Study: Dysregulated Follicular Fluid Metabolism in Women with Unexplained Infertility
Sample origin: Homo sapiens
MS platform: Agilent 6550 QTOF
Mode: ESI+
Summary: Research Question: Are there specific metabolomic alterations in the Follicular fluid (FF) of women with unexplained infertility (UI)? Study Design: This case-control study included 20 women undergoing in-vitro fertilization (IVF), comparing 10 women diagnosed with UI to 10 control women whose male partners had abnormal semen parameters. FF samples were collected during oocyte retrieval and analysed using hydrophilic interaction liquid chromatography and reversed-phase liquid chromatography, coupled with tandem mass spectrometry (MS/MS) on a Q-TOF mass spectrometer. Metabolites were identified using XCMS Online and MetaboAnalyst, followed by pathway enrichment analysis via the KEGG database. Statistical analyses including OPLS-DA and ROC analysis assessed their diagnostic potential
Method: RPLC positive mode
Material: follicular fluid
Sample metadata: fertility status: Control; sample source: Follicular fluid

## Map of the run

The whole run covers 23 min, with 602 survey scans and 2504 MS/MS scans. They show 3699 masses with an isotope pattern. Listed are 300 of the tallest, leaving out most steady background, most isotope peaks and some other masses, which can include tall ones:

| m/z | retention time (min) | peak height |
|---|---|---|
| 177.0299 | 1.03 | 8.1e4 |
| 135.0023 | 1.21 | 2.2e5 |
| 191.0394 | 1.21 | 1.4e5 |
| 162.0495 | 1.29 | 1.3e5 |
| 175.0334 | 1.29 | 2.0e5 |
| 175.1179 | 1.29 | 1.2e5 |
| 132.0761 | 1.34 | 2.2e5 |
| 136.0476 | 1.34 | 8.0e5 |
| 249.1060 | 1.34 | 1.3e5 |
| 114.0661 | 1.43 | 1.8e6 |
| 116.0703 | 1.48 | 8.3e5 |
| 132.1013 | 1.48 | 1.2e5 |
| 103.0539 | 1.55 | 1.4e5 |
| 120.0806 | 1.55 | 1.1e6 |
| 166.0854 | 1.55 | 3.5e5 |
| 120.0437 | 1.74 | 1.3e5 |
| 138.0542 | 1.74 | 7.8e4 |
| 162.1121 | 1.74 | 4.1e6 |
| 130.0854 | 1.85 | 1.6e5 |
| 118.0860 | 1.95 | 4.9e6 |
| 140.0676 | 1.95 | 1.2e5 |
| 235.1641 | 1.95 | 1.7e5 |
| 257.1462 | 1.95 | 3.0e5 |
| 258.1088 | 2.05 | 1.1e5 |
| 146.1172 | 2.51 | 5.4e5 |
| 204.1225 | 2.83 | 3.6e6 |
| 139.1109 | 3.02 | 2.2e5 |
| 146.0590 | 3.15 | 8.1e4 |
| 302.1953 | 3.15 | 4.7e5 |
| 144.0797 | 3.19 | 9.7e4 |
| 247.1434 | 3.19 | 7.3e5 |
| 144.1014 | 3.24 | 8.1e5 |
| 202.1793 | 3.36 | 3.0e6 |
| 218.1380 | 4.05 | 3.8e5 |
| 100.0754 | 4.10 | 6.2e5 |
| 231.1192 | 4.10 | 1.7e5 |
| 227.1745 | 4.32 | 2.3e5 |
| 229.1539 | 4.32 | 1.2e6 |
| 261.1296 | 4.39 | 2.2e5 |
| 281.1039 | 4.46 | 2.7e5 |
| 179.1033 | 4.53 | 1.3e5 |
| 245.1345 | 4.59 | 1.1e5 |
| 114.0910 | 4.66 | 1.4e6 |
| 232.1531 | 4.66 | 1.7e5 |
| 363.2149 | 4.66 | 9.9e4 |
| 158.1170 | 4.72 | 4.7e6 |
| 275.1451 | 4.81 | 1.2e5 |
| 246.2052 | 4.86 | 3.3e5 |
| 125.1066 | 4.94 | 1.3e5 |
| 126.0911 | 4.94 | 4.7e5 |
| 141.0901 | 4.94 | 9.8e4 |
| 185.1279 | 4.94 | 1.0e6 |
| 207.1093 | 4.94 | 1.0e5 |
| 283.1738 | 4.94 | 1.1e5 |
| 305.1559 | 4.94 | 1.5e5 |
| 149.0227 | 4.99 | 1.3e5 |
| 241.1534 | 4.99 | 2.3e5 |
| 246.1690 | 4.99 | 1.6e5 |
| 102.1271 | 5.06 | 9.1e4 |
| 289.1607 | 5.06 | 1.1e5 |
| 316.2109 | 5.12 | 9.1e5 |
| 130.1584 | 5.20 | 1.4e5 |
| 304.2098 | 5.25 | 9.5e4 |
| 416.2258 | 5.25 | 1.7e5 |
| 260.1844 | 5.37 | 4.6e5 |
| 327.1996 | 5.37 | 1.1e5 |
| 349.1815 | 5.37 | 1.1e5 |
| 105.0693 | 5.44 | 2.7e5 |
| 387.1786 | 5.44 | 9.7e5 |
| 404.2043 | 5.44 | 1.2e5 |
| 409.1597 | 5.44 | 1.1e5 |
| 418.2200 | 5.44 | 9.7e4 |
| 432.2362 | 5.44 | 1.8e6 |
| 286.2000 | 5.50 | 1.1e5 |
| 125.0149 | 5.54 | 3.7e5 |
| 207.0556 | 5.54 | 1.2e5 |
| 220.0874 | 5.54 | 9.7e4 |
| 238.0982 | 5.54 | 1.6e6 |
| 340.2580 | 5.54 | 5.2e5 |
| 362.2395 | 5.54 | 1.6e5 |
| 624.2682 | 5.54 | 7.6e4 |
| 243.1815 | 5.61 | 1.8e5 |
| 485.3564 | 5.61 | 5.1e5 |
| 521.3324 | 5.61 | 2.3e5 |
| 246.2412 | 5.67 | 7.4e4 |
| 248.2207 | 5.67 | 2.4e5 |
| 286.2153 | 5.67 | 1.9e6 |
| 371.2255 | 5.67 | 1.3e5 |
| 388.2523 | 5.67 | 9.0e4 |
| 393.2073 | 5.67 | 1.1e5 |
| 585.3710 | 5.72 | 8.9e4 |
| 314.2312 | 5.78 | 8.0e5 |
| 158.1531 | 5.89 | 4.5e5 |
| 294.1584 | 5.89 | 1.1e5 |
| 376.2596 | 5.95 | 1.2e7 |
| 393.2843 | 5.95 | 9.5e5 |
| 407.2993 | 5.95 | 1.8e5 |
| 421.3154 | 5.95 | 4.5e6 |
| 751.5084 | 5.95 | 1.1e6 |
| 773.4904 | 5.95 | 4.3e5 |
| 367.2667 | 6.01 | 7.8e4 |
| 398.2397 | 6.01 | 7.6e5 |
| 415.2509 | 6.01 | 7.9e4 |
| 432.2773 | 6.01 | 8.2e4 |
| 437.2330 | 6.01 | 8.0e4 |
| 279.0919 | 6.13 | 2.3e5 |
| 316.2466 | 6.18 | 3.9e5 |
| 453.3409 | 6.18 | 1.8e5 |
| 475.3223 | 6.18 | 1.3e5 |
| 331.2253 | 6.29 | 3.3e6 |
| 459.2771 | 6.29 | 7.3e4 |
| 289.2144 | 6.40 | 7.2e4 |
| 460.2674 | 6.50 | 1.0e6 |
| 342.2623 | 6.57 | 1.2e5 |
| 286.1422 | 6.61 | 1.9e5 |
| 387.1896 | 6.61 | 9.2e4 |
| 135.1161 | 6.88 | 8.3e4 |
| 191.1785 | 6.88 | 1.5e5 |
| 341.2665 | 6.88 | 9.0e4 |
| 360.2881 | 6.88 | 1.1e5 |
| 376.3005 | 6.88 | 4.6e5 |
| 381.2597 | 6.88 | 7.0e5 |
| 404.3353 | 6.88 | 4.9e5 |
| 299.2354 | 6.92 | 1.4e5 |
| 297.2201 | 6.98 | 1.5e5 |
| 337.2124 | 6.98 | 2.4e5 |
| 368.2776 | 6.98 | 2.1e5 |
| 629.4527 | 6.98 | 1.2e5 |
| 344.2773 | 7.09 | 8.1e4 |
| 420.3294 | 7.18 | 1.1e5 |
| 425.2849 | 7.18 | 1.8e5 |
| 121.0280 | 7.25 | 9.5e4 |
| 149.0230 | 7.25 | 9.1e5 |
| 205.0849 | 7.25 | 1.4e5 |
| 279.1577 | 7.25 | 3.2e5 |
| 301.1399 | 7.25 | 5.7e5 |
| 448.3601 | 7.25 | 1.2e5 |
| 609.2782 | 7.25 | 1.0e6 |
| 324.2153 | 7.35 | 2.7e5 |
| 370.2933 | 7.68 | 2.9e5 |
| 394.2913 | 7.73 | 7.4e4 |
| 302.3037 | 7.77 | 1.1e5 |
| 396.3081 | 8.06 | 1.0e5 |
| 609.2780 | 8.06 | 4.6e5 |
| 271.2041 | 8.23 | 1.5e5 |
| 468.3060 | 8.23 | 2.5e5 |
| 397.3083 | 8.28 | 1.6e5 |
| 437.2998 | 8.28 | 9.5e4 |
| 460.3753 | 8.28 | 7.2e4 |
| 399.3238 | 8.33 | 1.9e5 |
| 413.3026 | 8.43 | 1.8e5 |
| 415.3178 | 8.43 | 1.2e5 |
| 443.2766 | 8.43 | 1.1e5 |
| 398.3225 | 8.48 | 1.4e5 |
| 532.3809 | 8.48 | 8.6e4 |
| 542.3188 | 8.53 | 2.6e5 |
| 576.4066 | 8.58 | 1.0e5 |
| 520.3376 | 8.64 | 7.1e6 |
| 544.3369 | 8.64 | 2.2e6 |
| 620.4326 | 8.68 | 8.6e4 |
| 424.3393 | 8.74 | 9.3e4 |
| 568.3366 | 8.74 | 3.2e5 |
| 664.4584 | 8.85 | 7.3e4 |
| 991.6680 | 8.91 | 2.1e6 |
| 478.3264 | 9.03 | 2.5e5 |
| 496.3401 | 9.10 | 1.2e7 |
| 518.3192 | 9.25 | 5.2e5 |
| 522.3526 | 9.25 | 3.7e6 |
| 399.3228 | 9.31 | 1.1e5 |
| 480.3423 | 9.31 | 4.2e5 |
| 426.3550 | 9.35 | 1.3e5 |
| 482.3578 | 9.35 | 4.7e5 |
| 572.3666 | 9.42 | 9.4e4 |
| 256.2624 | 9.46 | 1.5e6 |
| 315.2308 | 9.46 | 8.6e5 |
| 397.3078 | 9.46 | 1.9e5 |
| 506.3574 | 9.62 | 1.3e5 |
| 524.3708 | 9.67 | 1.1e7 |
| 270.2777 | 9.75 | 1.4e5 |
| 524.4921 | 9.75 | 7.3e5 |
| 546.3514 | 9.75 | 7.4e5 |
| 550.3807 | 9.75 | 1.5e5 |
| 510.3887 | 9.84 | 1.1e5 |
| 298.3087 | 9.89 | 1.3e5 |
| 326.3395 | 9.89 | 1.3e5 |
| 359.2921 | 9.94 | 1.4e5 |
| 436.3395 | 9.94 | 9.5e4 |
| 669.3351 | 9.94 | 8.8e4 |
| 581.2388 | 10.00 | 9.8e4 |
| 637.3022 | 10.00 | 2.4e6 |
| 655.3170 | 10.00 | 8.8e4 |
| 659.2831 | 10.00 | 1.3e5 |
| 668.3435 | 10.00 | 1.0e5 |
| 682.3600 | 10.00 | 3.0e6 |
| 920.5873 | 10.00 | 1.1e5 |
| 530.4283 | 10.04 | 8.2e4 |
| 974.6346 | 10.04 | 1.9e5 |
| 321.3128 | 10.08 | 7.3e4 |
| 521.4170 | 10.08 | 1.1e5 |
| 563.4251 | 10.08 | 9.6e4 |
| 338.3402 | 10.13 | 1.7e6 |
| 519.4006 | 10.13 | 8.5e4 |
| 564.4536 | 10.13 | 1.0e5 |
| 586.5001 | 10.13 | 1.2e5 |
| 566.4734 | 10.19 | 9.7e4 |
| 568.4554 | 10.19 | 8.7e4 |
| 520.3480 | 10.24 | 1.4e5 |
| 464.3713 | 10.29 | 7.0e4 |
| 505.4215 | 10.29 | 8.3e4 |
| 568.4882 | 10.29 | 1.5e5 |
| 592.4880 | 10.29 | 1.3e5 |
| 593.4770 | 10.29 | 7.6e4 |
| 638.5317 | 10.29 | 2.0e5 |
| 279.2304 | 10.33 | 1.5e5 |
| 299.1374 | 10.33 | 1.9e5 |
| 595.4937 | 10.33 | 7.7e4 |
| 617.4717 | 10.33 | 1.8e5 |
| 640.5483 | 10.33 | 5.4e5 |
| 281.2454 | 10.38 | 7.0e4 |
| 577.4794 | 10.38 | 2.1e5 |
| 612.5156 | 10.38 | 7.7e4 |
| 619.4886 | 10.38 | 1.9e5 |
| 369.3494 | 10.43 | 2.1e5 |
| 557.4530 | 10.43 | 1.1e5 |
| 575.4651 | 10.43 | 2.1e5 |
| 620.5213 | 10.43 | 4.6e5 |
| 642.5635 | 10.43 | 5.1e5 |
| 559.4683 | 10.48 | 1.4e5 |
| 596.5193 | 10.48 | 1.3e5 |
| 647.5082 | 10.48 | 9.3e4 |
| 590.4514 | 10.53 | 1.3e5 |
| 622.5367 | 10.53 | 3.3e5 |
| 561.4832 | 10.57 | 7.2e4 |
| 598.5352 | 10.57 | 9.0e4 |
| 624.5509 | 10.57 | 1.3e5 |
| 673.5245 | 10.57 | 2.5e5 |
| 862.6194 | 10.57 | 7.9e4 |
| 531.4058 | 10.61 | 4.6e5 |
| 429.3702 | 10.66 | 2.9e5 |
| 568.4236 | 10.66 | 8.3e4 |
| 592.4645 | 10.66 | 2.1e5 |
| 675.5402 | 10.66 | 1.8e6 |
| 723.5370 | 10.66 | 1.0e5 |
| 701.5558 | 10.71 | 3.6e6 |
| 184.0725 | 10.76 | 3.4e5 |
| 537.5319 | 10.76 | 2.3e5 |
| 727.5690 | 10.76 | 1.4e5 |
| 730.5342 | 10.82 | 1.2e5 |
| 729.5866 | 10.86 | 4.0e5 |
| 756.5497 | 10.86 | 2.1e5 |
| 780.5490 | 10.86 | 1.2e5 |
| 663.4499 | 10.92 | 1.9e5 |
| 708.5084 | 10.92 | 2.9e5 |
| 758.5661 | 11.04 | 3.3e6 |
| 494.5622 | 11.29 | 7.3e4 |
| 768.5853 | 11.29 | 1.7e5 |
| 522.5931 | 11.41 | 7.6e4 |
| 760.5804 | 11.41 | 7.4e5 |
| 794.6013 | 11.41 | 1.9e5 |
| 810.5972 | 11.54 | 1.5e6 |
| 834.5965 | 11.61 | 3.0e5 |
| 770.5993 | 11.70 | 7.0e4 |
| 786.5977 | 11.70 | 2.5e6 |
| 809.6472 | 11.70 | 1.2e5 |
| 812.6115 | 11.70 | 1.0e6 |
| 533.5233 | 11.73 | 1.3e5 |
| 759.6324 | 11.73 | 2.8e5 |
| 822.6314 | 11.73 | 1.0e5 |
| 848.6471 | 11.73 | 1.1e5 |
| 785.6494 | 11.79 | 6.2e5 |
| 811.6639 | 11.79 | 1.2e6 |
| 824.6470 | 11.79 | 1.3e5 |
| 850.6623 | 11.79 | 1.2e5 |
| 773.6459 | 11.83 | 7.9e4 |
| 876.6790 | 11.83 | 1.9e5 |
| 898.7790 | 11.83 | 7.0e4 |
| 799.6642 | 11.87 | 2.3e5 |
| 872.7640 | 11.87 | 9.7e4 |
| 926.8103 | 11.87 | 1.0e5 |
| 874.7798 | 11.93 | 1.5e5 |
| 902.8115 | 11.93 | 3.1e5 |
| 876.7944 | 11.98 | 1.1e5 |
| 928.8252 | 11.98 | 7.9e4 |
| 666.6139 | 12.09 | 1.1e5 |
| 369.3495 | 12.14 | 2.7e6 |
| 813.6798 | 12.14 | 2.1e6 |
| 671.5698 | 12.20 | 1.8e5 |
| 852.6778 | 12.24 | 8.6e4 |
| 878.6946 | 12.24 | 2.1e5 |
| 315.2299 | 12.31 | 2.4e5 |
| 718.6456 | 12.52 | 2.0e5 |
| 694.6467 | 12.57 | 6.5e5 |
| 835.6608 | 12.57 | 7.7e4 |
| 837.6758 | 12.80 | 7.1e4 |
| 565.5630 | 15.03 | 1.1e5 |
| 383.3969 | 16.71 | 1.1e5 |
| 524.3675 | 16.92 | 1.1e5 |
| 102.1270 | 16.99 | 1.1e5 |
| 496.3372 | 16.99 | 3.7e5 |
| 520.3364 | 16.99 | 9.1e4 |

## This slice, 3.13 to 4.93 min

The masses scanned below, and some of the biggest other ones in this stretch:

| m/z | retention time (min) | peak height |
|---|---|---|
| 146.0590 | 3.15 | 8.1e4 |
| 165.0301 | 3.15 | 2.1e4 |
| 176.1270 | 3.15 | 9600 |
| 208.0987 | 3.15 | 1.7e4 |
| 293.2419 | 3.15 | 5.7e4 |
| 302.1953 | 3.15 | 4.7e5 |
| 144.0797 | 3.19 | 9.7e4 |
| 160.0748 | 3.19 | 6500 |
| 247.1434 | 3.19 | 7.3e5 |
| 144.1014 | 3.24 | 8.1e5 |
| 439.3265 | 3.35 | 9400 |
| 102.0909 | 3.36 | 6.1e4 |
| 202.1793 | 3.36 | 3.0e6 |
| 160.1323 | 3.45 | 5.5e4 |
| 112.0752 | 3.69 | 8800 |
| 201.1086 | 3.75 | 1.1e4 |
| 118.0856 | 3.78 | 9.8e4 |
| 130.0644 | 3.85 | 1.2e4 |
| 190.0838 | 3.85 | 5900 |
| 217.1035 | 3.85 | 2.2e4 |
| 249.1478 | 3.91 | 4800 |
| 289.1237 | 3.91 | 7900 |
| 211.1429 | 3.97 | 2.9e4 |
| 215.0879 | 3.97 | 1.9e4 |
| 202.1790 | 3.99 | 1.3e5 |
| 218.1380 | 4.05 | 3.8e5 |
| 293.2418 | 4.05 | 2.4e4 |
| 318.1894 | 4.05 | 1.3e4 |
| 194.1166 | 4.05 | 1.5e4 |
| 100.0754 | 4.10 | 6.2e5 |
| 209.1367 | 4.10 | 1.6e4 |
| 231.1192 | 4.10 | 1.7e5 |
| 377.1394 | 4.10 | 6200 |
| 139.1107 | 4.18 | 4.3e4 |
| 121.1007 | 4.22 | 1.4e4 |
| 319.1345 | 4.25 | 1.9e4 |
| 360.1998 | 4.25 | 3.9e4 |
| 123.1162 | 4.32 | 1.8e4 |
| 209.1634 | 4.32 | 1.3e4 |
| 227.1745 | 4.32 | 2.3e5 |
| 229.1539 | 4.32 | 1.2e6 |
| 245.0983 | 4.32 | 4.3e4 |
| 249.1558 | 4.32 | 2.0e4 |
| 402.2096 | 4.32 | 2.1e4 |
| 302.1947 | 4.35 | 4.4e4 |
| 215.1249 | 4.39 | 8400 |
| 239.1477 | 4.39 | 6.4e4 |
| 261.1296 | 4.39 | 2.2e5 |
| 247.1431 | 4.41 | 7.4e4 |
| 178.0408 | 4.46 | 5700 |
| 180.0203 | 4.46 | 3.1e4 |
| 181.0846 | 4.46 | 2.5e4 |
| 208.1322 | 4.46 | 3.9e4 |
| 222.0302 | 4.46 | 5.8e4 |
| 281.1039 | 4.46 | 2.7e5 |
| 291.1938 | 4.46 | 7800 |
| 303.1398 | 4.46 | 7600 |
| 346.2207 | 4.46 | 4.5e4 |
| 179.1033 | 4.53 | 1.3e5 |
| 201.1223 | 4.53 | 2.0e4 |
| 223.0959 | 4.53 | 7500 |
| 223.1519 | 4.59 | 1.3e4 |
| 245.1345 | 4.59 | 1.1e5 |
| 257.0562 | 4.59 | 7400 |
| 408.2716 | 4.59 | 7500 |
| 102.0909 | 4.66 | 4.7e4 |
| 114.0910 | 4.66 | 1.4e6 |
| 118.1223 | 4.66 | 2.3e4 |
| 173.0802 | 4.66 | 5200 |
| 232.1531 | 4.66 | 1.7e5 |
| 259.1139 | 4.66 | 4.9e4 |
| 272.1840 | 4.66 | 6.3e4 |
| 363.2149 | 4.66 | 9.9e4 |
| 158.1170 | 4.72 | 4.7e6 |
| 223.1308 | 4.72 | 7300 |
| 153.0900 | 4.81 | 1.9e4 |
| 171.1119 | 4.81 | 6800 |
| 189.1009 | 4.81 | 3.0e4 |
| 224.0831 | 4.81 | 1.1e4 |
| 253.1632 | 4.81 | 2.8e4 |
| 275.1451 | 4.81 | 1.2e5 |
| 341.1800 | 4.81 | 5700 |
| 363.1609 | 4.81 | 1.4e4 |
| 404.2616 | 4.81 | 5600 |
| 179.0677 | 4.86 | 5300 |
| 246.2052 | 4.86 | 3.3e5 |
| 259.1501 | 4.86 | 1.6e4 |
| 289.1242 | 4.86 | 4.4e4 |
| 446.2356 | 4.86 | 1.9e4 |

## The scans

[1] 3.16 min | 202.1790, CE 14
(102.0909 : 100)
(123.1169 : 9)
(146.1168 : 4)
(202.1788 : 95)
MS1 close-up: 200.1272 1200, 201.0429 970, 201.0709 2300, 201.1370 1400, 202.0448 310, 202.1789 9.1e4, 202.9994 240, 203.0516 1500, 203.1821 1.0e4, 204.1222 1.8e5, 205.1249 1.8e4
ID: Likely 4-Hydroxy-1-(2-hydroxyethyl)-2,2,6,6-tetramethylpiperidine, CC1(C)CC(O)CC(C)(C)N1CCO (C11H23NO2, [M+H]+). Likely class: Piperidines.
Ranked candidates for C11H23NO2 [M+H]+: 4-Hydroxy-1-(2-hydroxyethyl)-2,2,6,6-tetramethylpiperidine, CC1(C)CC(O)CC(C)(C)N1CCO: 0.71 | 1-(2-hydroxyethyl)-2,2,5,6-tetramethylpiperidin-4-ol, CC1C(O)CC(C)(C)N(CCO)C1C: 0.03 | not listed: 0.26
Fragment ions: 102.0909 = C5H12NO+ | 123.1169 = C9H15+ | 146.1168 = C7H16NO2+ (loss of C4H8) | 202.1788 = C11H24NO2+ precursor

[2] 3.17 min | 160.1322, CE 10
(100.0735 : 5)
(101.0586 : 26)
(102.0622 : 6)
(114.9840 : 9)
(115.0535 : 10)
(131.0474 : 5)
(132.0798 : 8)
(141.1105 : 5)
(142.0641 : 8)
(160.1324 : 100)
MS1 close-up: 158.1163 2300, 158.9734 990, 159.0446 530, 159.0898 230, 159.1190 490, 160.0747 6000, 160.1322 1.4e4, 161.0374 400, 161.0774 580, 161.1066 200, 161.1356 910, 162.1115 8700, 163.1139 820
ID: The ion is C8H18NO2+.

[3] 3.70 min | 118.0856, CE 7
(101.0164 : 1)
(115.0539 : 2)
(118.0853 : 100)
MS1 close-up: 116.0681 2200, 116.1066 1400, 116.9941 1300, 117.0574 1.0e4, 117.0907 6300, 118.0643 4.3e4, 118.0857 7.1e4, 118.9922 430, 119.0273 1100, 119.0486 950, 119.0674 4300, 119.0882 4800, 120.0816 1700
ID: The ion is C5H12NO2+. This scan alone may not settle the call.

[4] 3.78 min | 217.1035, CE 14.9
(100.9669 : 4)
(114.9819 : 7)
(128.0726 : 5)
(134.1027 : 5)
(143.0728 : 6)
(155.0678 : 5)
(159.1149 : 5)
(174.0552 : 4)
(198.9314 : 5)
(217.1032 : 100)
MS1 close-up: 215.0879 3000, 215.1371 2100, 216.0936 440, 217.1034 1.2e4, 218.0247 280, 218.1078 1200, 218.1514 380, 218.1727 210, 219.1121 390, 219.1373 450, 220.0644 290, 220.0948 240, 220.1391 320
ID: No confident match or formula.

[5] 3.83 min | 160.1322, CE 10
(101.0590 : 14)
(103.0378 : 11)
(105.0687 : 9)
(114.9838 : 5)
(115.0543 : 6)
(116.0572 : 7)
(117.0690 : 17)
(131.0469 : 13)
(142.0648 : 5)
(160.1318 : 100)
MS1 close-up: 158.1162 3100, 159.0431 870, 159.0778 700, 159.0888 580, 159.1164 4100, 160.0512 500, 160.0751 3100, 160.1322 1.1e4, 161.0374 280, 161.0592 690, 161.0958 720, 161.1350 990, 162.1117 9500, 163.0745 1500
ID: Ion formula probably C8H18NO2+.

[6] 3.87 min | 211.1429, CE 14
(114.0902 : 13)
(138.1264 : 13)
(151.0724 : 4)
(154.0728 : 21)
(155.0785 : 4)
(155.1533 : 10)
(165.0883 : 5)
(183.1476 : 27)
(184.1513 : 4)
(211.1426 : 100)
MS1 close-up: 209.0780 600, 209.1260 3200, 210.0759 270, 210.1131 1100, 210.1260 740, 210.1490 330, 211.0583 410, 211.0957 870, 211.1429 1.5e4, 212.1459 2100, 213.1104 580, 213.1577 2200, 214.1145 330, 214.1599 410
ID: Tentatively Cyclo(proline-leucine), CC(C)CC1NC(=O)C2CCCN2C1=O or a related isomer (C11H18N2O2, [M+H]+). Likely class: Carboxylic acids and derivatives.
Fragment ions: 114.0902 = C6H12NO+ (loss of C5H7NO) | 138.1264 = C9H16N+ (loss of C2H3NO2) | 154.0728 = C7H10N2O2+• | 155.1533 = C9H19N2+ (loss of C2O2) | 183.1476 = C10H19N2O+ (loss of CO) | 211.1426 = C11H19N2O2+ precursor

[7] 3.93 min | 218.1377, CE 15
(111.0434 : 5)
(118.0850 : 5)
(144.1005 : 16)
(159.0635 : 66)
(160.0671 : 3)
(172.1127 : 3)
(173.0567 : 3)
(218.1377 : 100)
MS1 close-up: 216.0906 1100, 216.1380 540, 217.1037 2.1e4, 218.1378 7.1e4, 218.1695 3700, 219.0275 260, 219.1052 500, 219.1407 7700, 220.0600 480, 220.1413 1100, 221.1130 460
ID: The ion is C10H20NO4+.
Fragment ions: 111.0434 = C6H7O2+ | 118.0850 = C5H12NO2+ | 144.1005 = C7H14NO2+ (loss of C3H6O2) | 159.0635 = C7H11O4+ (loss of C3H9N) | 218.1377 = C10H20NO4+ precursor

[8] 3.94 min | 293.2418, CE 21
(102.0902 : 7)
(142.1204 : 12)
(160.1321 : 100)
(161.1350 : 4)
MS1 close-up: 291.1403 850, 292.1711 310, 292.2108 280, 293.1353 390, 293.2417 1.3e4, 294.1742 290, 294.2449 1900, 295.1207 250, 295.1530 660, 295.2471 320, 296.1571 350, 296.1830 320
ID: Tentatively Edetol, CC(O)CN(CCN(CC(C)O)CC(C)O)CC(C)O (C14H32N2O4, [M+H]+). Likely class: Organonitrogen compounds.
Ranked candidates for C14H32N2O4 [M+H]+: Edetol, CC(O)CN(CCN(CC(C)O)CC(C)O)CC(C)O: 0.53 | not listed: 0.47
Fragment ions: 102.0902 = C5H12NO+ | 160.1321 = C8H18NO2+

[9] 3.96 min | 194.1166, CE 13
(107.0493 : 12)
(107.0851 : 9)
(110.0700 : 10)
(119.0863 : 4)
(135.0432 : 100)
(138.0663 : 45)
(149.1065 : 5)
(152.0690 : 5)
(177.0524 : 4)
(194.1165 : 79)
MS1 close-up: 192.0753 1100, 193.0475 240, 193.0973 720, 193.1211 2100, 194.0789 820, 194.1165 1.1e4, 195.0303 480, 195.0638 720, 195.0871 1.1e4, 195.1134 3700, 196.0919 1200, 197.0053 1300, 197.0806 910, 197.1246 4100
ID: The ion is C11H16NO2+.
Fragment ions: 107.0493 = C7H7O+ (loss of C4H9NO) | 107.0851 = C8H11+ (loss of C3H5NO2) | 135.0432 = C8H7O2+ (loss of C3H9N) | 138.0663 = C8H10O2+• | 152.0690 = C8H10NO2+ (loss of C3H6) | 194.1165 = C11H16NO2+ precursor

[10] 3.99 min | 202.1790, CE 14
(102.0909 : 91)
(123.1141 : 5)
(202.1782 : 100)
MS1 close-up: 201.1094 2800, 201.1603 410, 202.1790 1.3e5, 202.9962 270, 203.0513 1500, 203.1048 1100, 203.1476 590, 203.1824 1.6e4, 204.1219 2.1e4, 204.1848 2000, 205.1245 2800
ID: Likely 4-Hydroxy-1-(2-hydroxyethyl)-2,2,6,6-tetramethylpiperidine, CC1(C)CC(O)CC(C)(C)N1CCO (C11H23NO2, [M+H]+). Likely class: Piperidines.
Ranked candidates for C11H23NO2 [M+H]+: 4-Hydroxy-1-(2-hydroxyethyl)-2,2,6,6-tetramethylpiperidine, CC1(C)CC(O)CC(C)(C)N1CCO: 0.71 | 1-(2-hydroxyethyl)-2,2,5,6-tetramethylpiperidin-4-ol, CC1C(O)CC(C)(C)N(CCO)C1C: 0.03 | not listed: 0.26
Fragment ions: 102.0909 = C5H12NO+ | 202.1782 = C11H24NO2+ precursor

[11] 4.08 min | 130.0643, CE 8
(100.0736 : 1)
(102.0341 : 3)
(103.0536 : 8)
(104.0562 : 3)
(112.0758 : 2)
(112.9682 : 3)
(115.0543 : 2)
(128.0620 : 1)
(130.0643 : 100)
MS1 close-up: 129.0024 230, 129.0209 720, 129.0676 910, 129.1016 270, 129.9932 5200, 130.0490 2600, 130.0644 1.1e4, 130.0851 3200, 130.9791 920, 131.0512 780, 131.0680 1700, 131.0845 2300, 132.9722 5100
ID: Ion C9H8N+, likely [M+H]+ of C9H7N; structure open. This scan alone may not settle the call. The spectrum may be mixed.
Fragment ions: 102.0341 = C7H4N+ (loss of C2H4) | 103.0536 = C8H7+ (loss of HCN) | 130.0643 = C9H8N+ precursor

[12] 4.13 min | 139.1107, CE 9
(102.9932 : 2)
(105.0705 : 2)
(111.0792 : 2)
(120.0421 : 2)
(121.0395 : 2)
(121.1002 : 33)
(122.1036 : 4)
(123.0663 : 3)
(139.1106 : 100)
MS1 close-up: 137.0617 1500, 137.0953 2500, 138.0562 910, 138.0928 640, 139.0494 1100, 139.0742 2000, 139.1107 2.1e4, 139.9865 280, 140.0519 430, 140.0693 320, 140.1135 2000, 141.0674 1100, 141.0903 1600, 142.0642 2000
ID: The ion is C9H15O+. This scan alone may not settle the call.
Ranked candidates for C9H14O [M+H]+: CC(=O)C1CC=C(C)CC1: 0.09 | 1-(2,5-dimethylcyclopenten-1-yl)ethanone, CC(=O)C1=C(C)CCC1C: 0.03 | not listed: 0.88
Fragment ions: 111.0792 = C7H11O+ (loss of C2H4) | 121.1002 = C9H13+ (loss of H2O) | 139.1106 = C9H15O+ precursor

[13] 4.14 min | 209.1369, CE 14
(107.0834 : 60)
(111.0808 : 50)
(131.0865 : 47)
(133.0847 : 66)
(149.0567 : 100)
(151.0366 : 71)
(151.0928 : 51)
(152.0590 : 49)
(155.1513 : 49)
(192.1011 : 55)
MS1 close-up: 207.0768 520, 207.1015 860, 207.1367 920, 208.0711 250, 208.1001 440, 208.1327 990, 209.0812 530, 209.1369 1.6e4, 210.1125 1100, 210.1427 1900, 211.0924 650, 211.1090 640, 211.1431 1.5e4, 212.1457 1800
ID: Ion formula probably C9H21O5+. This scan alone may not settle the call. Much of the strong signal is not assigned to this ion.

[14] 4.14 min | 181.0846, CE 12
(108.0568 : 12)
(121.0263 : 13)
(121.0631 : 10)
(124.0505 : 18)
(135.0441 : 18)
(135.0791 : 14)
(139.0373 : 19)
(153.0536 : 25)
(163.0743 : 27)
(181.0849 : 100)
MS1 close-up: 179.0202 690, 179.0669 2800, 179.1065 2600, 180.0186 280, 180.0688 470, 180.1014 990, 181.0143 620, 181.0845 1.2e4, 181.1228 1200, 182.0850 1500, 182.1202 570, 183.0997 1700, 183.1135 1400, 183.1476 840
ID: The ion is C10H13O3+.
Fragment ions: 108.0568 = C7H8O+• | 121.0631 = C8H9O+ (loss of C2H4O2) | 124.0505 = C7H8O2+• | 135.0441 = C8H7O2+ (loss of C2H6O) | 135.0791 = C9H11O+ (loss of CH2O2) | 139.0373 = C7H7O3+ (loss of C3H6) | 153.0536 = C8H9O3+ (loss of C2H4) | 163.0743 = C10H11O2+ (loss of H2O) | 181.0849 = C10H13O3+ precursor

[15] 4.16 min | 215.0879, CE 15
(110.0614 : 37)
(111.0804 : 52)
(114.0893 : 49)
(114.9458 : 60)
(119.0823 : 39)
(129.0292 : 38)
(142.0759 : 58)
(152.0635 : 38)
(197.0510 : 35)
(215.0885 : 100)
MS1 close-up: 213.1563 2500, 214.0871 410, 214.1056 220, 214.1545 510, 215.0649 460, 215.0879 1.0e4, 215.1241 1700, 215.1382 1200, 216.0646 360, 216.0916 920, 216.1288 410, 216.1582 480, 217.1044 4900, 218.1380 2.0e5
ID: No confident match or formula.

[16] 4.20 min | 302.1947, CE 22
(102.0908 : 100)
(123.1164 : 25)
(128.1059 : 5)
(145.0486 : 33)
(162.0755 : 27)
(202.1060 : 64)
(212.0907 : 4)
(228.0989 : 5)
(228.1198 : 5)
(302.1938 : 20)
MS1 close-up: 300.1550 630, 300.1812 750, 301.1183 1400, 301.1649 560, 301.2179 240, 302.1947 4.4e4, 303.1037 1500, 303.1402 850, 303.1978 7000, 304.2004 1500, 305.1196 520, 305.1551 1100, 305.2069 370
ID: Tentatively CC1(C)CC(O)CC(C)(C)N1CCOC(=O)CCC(=O)O (C15H27NO5, [M+H]+).
Ranked candidates for C15H27NO5 [M+H]+: CC1(C)CC(O)CC(C)(C)N1CCOC(=O)CCC(=O)O: 0.57 | CC1(C)CC(OC(=O)CCC(=O)O)CC(C)(C)N1CCO: 0.05 | not listed: 0.38
Fragment ions: 102.0908 = C5H12NO+ | 123.1164 = C9H15+ | 128.1059 = C7H14NO+ | 145.0486 = C6H9O4+ | 162.0755 = C6H12NO4+ | 202.1060 = C9H16NO4+ | 302.1938 = C15H28NO5+ precursor

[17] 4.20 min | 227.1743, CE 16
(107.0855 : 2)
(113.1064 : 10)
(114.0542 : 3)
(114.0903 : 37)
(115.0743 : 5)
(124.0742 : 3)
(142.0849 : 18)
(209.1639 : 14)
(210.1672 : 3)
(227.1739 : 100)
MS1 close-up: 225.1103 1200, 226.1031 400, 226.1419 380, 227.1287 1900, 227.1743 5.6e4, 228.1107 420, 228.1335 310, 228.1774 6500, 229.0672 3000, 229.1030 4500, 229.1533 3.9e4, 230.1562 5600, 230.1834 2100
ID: The ion is C12H23N2O2+.
Fragment ions: 107.0855 = C8H11+ | 113.1064 = C6H13N2+ | 114.0542 = C5H8NO2+ | 114.0903 = C6H12NO+ | 115.0743 = C6H11O2+ | 124.0742 = C7H10NO+ | 142.0849 = C7H12NO2+ (loss of C5H11N) | 209.1639 = C12H21N2O+ (loss of H2O) | 227.1739 = C12H23N2O2+ precursor

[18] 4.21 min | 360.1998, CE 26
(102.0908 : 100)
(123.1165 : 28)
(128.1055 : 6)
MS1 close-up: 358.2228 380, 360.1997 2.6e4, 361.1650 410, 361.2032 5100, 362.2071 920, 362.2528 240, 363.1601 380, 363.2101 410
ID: The ion is C17H30NO7+.
Fragment ions: 102.0908 = C5H12NO+ | 123.1165 = C9H15+ | 128.1055 = C7H14NO+

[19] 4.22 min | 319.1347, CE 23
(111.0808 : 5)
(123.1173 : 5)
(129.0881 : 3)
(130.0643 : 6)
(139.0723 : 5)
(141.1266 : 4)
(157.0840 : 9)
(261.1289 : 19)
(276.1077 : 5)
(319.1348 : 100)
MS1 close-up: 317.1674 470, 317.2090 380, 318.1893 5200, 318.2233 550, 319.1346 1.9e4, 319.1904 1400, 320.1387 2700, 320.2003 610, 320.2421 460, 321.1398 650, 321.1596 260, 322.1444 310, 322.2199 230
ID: Mass differences fit C6H12O6 to 139.0723. Low-mass fragments fit 141.1266 C9H17O+.

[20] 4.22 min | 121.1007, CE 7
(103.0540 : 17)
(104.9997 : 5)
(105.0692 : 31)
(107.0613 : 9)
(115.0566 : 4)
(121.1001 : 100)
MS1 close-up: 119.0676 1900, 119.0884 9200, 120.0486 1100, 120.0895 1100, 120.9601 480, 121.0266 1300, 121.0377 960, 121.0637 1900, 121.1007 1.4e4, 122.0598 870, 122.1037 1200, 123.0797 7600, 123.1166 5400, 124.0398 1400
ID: The ion is C9H13+.

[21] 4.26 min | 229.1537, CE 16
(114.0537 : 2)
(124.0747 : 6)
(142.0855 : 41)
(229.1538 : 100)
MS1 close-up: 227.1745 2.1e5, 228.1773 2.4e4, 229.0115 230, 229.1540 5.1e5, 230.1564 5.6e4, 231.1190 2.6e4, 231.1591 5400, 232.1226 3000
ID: The ion is C11H21N2O3+.
Ranked candidates: Tmap, CC(C(=O)N1CCCC1C(=O)[O-])[N+](C)(C)C as [M]+: 0.54 | C[N+](C)(C)CCC(=O)N1CCCC1C(=O)O as [M]+ (in silico): 0.03 | not listed: 0.43
Fragment ions: 114.0537 = C5H8NO2+ | 124.0747 = C7H10NO+ | 142.0855 = C7H12NO2+ (loss of C4H9NO) | 229.1538 = C11H21N2O3+ precursor

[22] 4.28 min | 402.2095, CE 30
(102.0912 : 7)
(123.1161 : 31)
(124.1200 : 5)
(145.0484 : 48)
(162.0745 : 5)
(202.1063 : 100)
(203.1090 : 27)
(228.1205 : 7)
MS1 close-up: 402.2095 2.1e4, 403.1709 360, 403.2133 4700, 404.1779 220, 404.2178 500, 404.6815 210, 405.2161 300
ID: Ion C19H32NO8+, likely [M+H]+ of C19H31NO8; structure open. Likely class: Carboxylic acids and derivatives.
Ranked candidates for C19H31NO8 [M+H]+: CC1(C)CC(OC(=O)CCC(=O)O)CC(C)(C)N1CCOC(=O)CCC(=O)O (in silico): 0.22 | not listed: 0.78
Fragment ions: 102.0912 = C5H12NO+ | 123.1161 = C9H15+ | 145.0484 = C6H9O4+ | 162.0745 = C6H12NO4+ | 202.1063 = C9H16NO4+ | 228.1205 = C11H18NO4+

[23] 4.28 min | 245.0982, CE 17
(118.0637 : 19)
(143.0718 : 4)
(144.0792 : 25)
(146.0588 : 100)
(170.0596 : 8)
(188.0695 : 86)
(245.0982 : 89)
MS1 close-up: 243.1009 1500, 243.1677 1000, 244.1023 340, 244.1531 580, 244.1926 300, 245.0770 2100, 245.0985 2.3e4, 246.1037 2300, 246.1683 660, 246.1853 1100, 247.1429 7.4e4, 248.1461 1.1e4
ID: Low-mass fragments fit 118.0637 C8H8N+.

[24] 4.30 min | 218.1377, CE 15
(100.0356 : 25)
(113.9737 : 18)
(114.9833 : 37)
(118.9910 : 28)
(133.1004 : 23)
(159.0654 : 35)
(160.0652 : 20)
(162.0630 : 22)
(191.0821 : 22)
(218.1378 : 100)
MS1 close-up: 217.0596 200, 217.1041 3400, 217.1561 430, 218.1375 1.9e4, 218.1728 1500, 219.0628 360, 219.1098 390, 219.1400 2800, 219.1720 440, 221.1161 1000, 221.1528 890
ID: Ion formula probably C10H20NO4+.

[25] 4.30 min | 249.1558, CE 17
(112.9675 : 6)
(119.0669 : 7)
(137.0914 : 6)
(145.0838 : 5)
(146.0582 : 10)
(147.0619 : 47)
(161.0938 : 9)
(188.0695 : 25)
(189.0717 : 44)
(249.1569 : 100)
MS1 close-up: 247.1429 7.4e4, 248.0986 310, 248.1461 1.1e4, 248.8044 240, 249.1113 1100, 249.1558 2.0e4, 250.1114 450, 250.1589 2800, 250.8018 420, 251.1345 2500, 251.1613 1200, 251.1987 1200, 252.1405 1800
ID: Appears at about the same time as scan 17, and together they fit one molecule, C12H22N2O2, as [M+H]+ there and [M+Na]+ here. That would make the ion C12H22N2NaO2+.

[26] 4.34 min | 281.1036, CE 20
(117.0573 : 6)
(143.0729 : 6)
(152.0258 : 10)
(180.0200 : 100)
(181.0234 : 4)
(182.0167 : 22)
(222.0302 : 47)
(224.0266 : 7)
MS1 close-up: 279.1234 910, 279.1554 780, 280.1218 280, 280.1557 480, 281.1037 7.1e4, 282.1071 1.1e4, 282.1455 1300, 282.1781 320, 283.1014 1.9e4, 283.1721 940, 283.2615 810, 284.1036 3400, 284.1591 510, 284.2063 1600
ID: The ion is C14H18ClN2O2+. Likely class: Carboxylic acids and derivatives.
Fragment ions: 152.0258 = C8H7ClN+ | 180.0200 = C9H7ClNO+ | 222.0302 = C11H9ClNO2+ (loss of C3H9N)

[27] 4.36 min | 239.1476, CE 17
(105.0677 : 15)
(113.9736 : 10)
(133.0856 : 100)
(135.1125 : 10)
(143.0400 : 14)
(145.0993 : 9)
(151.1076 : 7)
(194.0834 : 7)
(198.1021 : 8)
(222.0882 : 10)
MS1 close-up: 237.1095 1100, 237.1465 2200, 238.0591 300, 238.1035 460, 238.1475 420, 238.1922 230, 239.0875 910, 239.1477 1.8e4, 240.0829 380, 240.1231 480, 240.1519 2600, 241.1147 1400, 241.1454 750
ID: Ion formula probably C10H23O6+.
Ranked candidates for C10H22O6 [M+H]+: pentaethylene glycol, OCCOCCOCCOCCOCCO: 0.33 | not listed: 0.67
Fragment ions: 133.0856 = C6H13O3+

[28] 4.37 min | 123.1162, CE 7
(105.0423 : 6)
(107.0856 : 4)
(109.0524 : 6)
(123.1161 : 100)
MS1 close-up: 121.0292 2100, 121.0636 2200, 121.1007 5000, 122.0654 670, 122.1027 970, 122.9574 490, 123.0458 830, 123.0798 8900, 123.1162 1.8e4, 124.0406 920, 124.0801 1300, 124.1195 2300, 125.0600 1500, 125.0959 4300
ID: Appears at about the same time as scan 22, which has this ion among its fragments, so it may be a piece formed before the scan. Going by this scan only: Ion formula probably C9H15+.

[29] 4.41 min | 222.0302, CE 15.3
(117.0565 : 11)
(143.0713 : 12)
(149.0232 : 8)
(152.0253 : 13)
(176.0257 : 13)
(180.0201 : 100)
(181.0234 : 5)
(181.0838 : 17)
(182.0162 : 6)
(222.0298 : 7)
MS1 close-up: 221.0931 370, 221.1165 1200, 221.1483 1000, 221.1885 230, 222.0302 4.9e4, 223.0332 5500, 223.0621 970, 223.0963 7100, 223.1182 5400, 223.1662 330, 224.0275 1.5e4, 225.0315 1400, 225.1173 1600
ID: Appears at about the same time as scan 26, whose fragments include this mass, so it may be a piece formed before the scan. Without that clue: Ion C11H9ClNO2+, likely [M+H]+ of C11H8ClNO2; structure open. Likely class: Indoles and derivatives.
Fragment ions: 117.0565 = C8H7N+• | 143.0713 = C10H9N+• | 152.0253 = C8H7ClN+ (loss of C3H2O2) | 176.0257 = C10H7ClN+ (loss of CH2O2) | 180.0201 = C9H7ClNO+ (loss of C2H2O) | 222.0298 = C11H9ClNO2+ precursor

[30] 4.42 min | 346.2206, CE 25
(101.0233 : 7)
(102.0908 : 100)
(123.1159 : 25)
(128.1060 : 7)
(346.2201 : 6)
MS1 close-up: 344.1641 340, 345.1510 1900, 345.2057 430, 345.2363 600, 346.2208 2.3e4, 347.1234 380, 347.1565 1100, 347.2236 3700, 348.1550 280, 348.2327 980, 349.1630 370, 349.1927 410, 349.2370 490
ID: Ion C17H32NO6+, likely [M+H]+ of C17H31NO6; structure open.
Ranked candidates for C17H31NO6 [M+H]+: CC1(C)CC(OC(=O)CCC(=O)OCCO)CC(C)(C)N1CCO (in silico): 0.16 | CC1(C)CC(OCCOC(=O)CCC(=O)O)CC(C)(C)N1CCO (in silico): 0.05 | not listed: 0.79
Fragment ions: 101.0233 = C4H5O3+ | 102.0908 = C5H12NO+ | 123.1159 = C9H15+ | 128.1060 = C7H14NO+ | 346.2201 = C17H32NO6+ precursor

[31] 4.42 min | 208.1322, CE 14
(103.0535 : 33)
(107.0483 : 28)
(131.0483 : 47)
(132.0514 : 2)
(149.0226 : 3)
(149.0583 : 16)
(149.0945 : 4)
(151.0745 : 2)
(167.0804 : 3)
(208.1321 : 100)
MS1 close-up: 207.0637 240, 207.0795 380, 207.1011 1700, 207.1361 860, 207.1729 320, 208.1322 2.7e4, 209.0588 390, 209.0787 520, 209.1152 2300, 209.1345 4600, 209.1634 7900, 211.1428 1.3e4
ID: The ion is C12H18NO2+.
Fragment ions: 103.0535 = C8H7+ | 107.0483 = C7H7O+ | 131.0483 = C9H7O+ | 149.0583 = C9H9O2+ (loss of C3H9N) | 149.0945 = C10H13O+ (loss of C2H5NO) | 151.0745 = C9H11O2+ (loss of C3H7N) | 208.1321 = C12H18NO2+ precursor

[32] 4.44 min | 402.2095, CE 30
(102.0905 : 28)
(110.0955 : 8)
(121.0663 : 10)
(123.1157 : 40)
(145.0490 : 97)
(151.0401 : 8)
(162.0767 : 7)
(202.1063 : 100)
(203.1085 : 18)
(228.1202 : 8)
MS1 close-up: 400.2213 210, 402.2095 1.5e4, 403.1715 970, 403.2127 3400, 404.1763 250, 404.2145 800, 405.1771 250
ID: Ion C19H32NO8+, likely [M+H]+ of C19H31NO8; structure open. Likely class: Carboxylic acids and derivatives.
Ranked candidates for C19H31NO8 [M+H]+: CC1(C)CC(OC(=O)CCC(=O)O)CC(C)(C)N1CCOC(=O)CCC(=O)O (in silico): 0.22 | not listed: 0.78
Fragment ions: 102.0905 = C5H12NO+ | 110.0955 = C7H12N+ | 123.1157 = C9H15+ | 145.0490 = C6H9O4+ | 202.1063 = C9H16NO4+

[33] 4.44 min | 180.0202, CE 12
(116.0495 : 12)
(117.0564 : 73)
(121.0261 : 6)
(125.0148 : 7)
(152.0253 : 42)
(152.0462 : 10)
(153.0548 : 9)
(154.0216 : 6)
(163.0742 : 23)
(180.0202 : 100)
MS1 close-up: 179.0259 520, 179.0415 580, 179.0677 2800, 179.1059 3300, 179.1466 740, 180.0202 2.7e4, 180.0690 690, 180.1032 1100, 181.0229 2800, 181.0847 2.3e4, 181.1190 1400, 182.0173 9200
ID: Appears at about the same time as scan 29, which has this ion among its fragments, so it may be a piece broken off in the ion source. From this scan alone: Ion formula probably C9H7ClNO+. Likely class: Indoles and derivatives.
Fragment ions: 116.0495 = C8H6N+ (loss of CHClO) | 117.0564 = C8H7N+• | 125.0148 = C7H6Cl+ (loss of C2HNO) | 152.0253 = C8H7ClN+ (loss of CO) | 180.0202 = C9H7ClNO+ precursor

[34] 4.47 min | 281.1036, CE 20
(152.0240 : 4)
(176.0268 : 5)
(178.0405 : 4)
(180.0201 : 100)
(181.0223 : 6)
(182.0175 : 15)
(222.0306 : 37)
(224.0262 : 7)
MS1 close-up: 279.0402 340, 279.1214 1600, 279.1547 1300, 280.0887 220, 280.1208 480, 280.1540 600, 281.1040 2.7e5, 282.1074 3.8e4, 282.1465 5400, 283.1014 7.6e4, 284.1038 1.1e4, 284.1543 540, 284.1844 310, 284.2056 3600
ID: The ion is C14H18ClN2O2+. Likely class: Carboxylic acids and derivatives.
Fragment ions: 178.0405 = C10H9ClN+ | 180.0201 = C9H7ClNO+ | 222.0306 = C11H9ClNO2+ (loss of C3H9N)

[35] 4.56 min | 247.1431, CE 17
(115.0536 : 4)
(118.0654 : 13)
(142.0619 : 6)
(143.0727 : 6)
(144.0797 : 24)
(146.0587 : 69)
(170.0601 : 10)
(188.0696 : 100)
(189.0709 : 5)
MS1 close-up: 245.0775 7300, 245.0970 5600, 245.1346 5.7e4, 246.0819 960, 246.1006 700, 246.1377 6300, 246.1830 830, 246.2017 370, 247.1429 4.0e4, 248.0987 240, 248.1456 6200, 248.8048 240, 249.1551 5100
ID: The ion is C14H19N2O2+. Likely class: Carboxylic acids and derivatives.
Fragment ions: 115.0536 = C9H7+ | 118.0654 = C8H8N+ | 144.0797 = C10H10N+ | 146.0587 = C9H8NO+ | 188.0696 = C11H10NO2+ (loss of C3H9N)

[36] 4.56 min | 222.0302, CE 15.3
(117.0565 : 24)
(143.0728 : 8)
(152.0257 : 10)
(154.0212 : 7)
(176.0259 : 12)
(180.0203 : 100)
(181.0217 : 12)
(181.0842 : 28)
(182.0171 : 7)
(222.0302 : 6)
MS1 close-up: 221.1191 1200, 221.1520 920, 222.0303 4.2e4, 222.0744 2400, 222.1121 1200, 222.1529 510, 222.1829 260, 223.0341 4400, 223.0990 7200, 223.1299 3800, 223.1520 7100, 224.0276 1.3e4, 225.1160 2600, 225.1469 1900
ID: This mass peaks at the same time as that of scan 26, which has this ion among its fragments, so it may be a piece broken off in the ion source. Going by this scan only: The ion is C11H9ClNO2+.
Fragment ions: 117.0565 = C8H7N+• | 152.0257 = C8H7ClN+ (loss of C3H2O2) | 176.0259 = C10H7ClN+ (loss of CH2O2) | 180.0203 = C9H7ClNO+ (loss of C2H2O) | 222.0302 = C11H9ClNO2+ precursor

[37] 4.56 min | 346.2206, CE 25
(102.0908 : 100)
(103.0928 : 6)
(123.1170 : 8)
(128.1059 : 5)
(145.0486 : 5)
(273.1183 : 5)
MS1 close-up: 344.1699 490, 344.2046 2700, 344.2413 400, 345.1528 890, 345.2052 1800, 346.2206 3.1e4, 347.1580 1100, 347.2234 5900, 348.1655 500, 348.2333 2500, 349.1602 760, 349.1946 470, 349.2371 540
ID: Ion C17H32NO6+, likely [M+H]+ of C17H31NO6; structure open.
Ranked candidates for C17H31NO6 [M+H]+: CC1(C)CC(OC(=O)CCC(=O)OCCO)CC(C)(C)N1CCO (in silico): 0.16 | CC1(C)CC(OCCOC(=O)CCC(=O)O)CC(C)(C)N1CCO (in silico): 0.05 | not listed: 0.79
Fragment ions: 102.0908 = C5H12NO+ | 123.1170 = C9H15+ | 128.1059 = C7H14NO+ | 145.0486 = C6H9O4+

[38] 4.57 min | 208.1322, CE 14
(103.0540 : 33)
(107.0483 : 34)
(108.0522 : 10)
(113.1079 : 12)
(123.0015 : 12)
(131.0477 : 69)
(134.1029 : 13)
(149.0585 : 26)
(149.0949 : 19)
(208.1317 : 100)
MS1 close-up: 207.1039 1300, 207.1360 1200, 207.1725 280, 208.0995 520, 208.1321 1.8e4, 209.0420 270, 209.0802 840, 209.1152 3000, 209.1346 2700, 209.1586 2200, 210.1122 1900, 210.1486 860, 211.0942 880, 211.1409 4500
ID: The ion is C12H18NO2+.
Fragment ions: 103.0540 = C8H7+ | 107.0483 = C7H7O+ | 131.0477 = C9H7O+ | 149.0585 = C9H9O2+ (loss of C3H9N) | 149.0949 = C10H13O+ (loss of C2H5NO) | 208.1317 = C12H18NO2+ precursor

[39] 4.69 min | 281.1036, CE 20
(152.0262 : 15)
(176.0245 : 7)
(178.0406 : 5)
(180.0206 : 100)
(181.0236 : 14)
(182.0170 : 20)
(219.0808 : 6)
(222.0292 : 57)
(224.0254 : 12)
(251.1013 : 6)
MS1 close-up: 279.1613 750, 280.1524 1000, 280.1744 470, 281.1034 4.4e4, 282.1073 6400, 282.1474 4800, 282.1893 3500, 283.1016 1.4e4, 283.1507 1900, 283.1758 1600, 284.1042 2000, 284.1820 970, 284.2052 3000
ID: The ion is C14H18ClN2O2+. Likely class: Carboxylic acids and derivatives.
Fragment ions: 176.0245 = C10H7ClN+ | 178.0406 = C10H9ClN+ | 180.0206 = C9H7ClNO+ | 222.0292 = C11H9ClNO2+ (loss of C3H9N)

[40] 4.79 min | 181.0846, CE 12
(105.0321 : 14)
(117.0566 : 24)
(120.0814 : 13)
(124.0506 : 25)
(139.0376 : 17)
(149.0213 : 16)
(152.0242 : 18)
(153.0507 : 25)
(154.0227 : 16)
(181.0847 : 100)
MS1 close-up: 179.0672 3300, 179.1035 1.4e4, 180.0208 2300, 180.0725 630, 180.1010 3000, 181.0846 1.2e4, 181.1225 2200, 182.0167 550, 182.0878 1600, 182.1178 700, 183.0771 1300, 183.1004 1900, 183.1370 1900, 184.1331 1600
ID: Mass differences fit C3H6 to 139.0376.

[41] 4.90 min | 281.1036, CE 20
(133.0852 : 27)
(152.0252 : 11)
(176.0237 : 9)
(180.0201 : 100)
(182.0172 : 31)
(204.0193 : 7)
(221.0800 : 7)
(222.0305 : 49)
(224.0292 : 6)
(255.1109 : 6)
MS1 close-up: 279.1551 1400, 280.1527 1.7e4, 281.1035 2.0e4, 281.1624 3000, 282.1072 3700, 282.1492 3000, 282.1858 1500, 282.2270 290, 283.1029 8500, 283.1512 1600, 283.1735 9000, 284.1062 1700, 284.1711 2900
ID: The ion is C14H18ClN2O2+. Likely class: Carboxylic acids and derivatives.
Fragment ions: 152.0252 = C8H7ClN+ | 180.0201 = C9H7ClNO+ | 204.0193 = C11H7ClNO+ | 222.0305 = C11H9ClNO2+ (loss of C3H9N)

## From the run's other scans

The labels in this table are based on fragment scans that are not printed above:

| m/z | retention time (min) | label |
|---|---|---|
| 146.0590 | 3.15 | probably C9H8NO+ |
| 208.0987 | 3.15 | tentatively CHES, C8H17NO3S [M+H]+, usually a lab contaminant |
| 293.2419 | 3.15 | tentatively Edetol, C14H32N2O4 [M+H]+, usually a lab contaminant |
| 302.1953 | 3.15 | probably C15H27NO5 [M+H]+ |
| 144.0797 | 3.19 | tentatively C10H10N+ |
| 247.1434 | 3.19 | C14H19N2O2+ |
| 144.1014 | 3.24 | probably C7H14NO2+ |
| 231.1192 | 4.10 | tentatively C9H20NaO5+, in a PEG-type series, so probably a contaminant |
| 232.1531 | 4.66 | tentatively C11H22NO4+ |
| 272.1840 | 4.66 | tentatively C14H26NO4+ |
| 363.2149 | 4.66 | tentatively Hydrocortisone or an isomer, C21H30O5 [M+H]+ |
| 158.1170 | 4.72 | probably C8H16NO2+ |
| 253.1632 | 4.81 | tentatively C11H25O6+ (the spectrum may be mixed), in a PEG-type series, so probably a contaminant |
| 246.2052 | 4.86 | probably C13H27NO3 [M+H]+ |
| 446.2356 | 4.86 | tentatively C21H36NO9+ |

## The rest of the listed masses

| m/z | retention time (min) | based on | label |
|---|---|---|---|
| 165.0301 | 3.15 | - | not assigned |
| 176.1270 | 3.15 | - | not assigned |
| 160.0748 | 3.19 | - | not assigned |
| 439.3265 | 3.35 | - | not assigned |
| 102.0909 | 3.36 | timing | probably an in-source fragment of the molecule that gives 202.1793 (C11H23NO2), usually a lab contaminant |
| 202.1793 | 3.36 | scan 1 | likely 4-Hydroxy-1-(2-hydroxyethyl)-2,2,6,6-tetramethylpiperidine, C11H23NO2 [M+H]+, usually a lab contaminant |
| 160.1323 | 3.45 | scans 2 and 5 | probably C8H18NO2+ |
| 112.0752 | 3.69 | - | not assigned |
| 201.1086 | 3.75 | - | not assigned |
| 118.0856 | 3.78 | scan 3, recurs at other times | probably C5H12NO2+ (perhaps background, or a peak's tail) |
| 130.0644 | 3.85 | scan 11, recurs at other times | probably C9H7N [M+H]+ (the spectrum may be mixed) (perhaps background, or a peak's tail) |
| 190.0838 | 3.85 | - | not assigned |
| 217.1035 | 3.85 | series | probably a PEG-type polymer or detergent, in a series with steps of C2H4O |
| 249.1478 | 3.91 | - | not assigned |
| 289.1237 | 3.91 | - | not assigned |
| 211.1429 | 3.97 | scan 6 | tentatively Cyclo(proline-leucine) or an isomer, C11H18N2O2 [M+H]+ |
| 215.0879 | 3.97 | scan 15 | not assigned |
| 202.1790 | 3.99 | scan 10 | likely 4-Hydroxy-1-(2-hydroxyethyl)-2,2,6,6-tetramethylpiperidine, C11H23NO2 [M+H]+, usually a lab contaminant |
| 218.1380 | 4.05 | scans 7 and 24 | C10H20NO4+ |
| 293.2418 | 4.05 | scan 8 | tentatively Edetol, C14H32N2O4 [M+H]+, usually a lab contaminant |
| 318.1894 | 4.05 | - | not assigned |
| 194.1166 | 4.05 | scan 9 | C11H16NO2+ |
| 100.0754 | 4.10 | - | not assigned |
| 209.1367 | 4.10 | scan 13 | tentatively C9H21O5+ (the spectrum may be mixed), in a PEG-type series, so probably a contaminant |
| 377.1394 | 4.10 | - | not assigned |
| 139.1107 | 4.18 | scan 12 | probably C9H15O+ |
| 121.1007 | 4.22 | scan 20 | probably C9H13+ |
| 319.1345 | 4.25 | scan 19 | not assigned |
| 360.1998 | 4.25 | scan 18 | C17H30NO7+ |
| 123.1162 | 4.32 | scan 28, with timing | C9H15+, probably an in-source fragment of the molecule that gives 402.2096 (C19H31NO8) |
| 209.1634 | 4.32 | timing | probably [M+H-H2O]+ of the molecule that gives 227.1745 (C12H22N2O2) |
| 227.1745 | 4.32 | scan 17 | C12H23N2O2+, which with 249.1558 and 209.1634 fits [M+H]+ of C12H22N2O2 |
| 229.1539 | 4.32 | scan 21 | C11H21N2O3+ |
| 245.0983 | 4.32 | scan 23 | not assigned |
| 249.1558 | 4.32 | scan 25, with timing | probably [M+Na]+ of the molecule that gives 227.1745 (C12H22N2O2) |
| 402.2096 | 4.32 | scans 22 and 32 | probably C19H31NO8 [M+H]+ |
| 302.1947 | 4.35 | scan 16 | tentatively CC1(C)CC(O)CC(C)(C)N1CCOC(=O)CCC(=O)O, C15H27NO5 [M+H]+, usually a lab contaminant |
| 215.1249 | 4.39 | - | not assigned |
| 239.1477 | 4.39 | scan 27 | tentatively C10H23O6+, in a PEG-type series, so probably a contaminant |
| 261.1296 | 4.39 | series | probably a PEG-type polymer or detergent, in a series with steps of C2H4O |
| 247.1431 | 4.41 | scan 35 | C14H19N2O2+ |
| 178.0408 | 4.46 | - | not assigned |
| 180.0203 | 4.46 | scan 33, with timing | C9H7ClNO+, probably an in-source fragment of the molecule that gives 222.0302 (C11H8ClNO2) |
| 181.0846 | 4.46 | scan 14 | C10H13O3+ |
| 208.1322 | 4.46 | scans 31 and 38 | C12H18NO2+ |
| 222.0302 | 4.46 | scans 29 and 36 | probably C11H8ClNO2 [M+H]+ |
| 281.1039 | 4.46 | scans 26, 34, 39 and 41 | C14H18ClN2O2+ |
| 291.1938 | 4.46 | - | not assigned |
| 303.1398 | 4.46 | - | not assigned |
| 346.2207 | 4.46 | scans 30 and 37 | probably C17H31NO6 [M+H]+ |
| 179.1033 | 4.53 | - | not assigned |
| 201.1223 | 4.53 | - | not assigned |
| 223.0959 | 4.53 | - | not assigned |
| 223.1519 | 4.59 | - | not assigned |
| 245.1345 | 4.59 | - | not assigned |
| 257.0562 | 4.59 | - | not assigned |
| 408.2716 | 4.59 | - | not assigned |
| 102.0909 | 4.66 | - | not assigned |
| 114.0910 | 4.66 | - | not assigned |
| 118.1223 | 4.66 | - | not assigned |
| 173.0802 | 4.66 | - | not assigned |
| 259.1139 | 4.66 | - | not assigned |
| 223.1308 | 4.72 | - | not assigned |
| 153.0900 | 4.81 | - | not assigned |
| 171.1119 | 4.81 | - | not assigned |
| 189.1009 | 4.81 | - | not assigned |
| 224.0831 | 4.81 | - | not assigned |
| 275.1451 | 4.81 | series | probably a PEG-type polymer or detergent, in a series with steps of C2H4O |
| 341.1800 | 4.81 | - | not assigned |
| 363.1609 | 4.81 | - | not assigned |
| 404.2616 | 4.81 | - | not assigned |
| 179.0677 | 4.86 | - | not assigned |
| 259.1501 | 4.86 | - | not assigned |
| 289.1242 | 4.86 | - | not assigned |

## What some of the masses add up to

- At 3.36 min, 2 masses probably come from one molecule, likely 4-Hydroxy-1-(2-hydroxyethyl)-2,2,6,6-tetramethylpiperidine (C11H23NO2), usually a lab contaminant: 202.1793 [M+H]+ and 102.0909 fragment.
- At 4.32 min, 2 masses probably come from one molecule, C19H31NO8: 402.2096 [M+H]+ and 123.1162 fragment.
- At 4.32 min, 3 masses probably come from one molecule, C12H22N2O2: 227.1745 [M+H]+, 249.1558 [M+Na]+ and 209.1634 [M+H-H2O]+.
- At 4.46 min, 2 masses probably come from one molecule, C11H8ClNO2: 222.0302 [M+H]+ and 180.0203 fragment.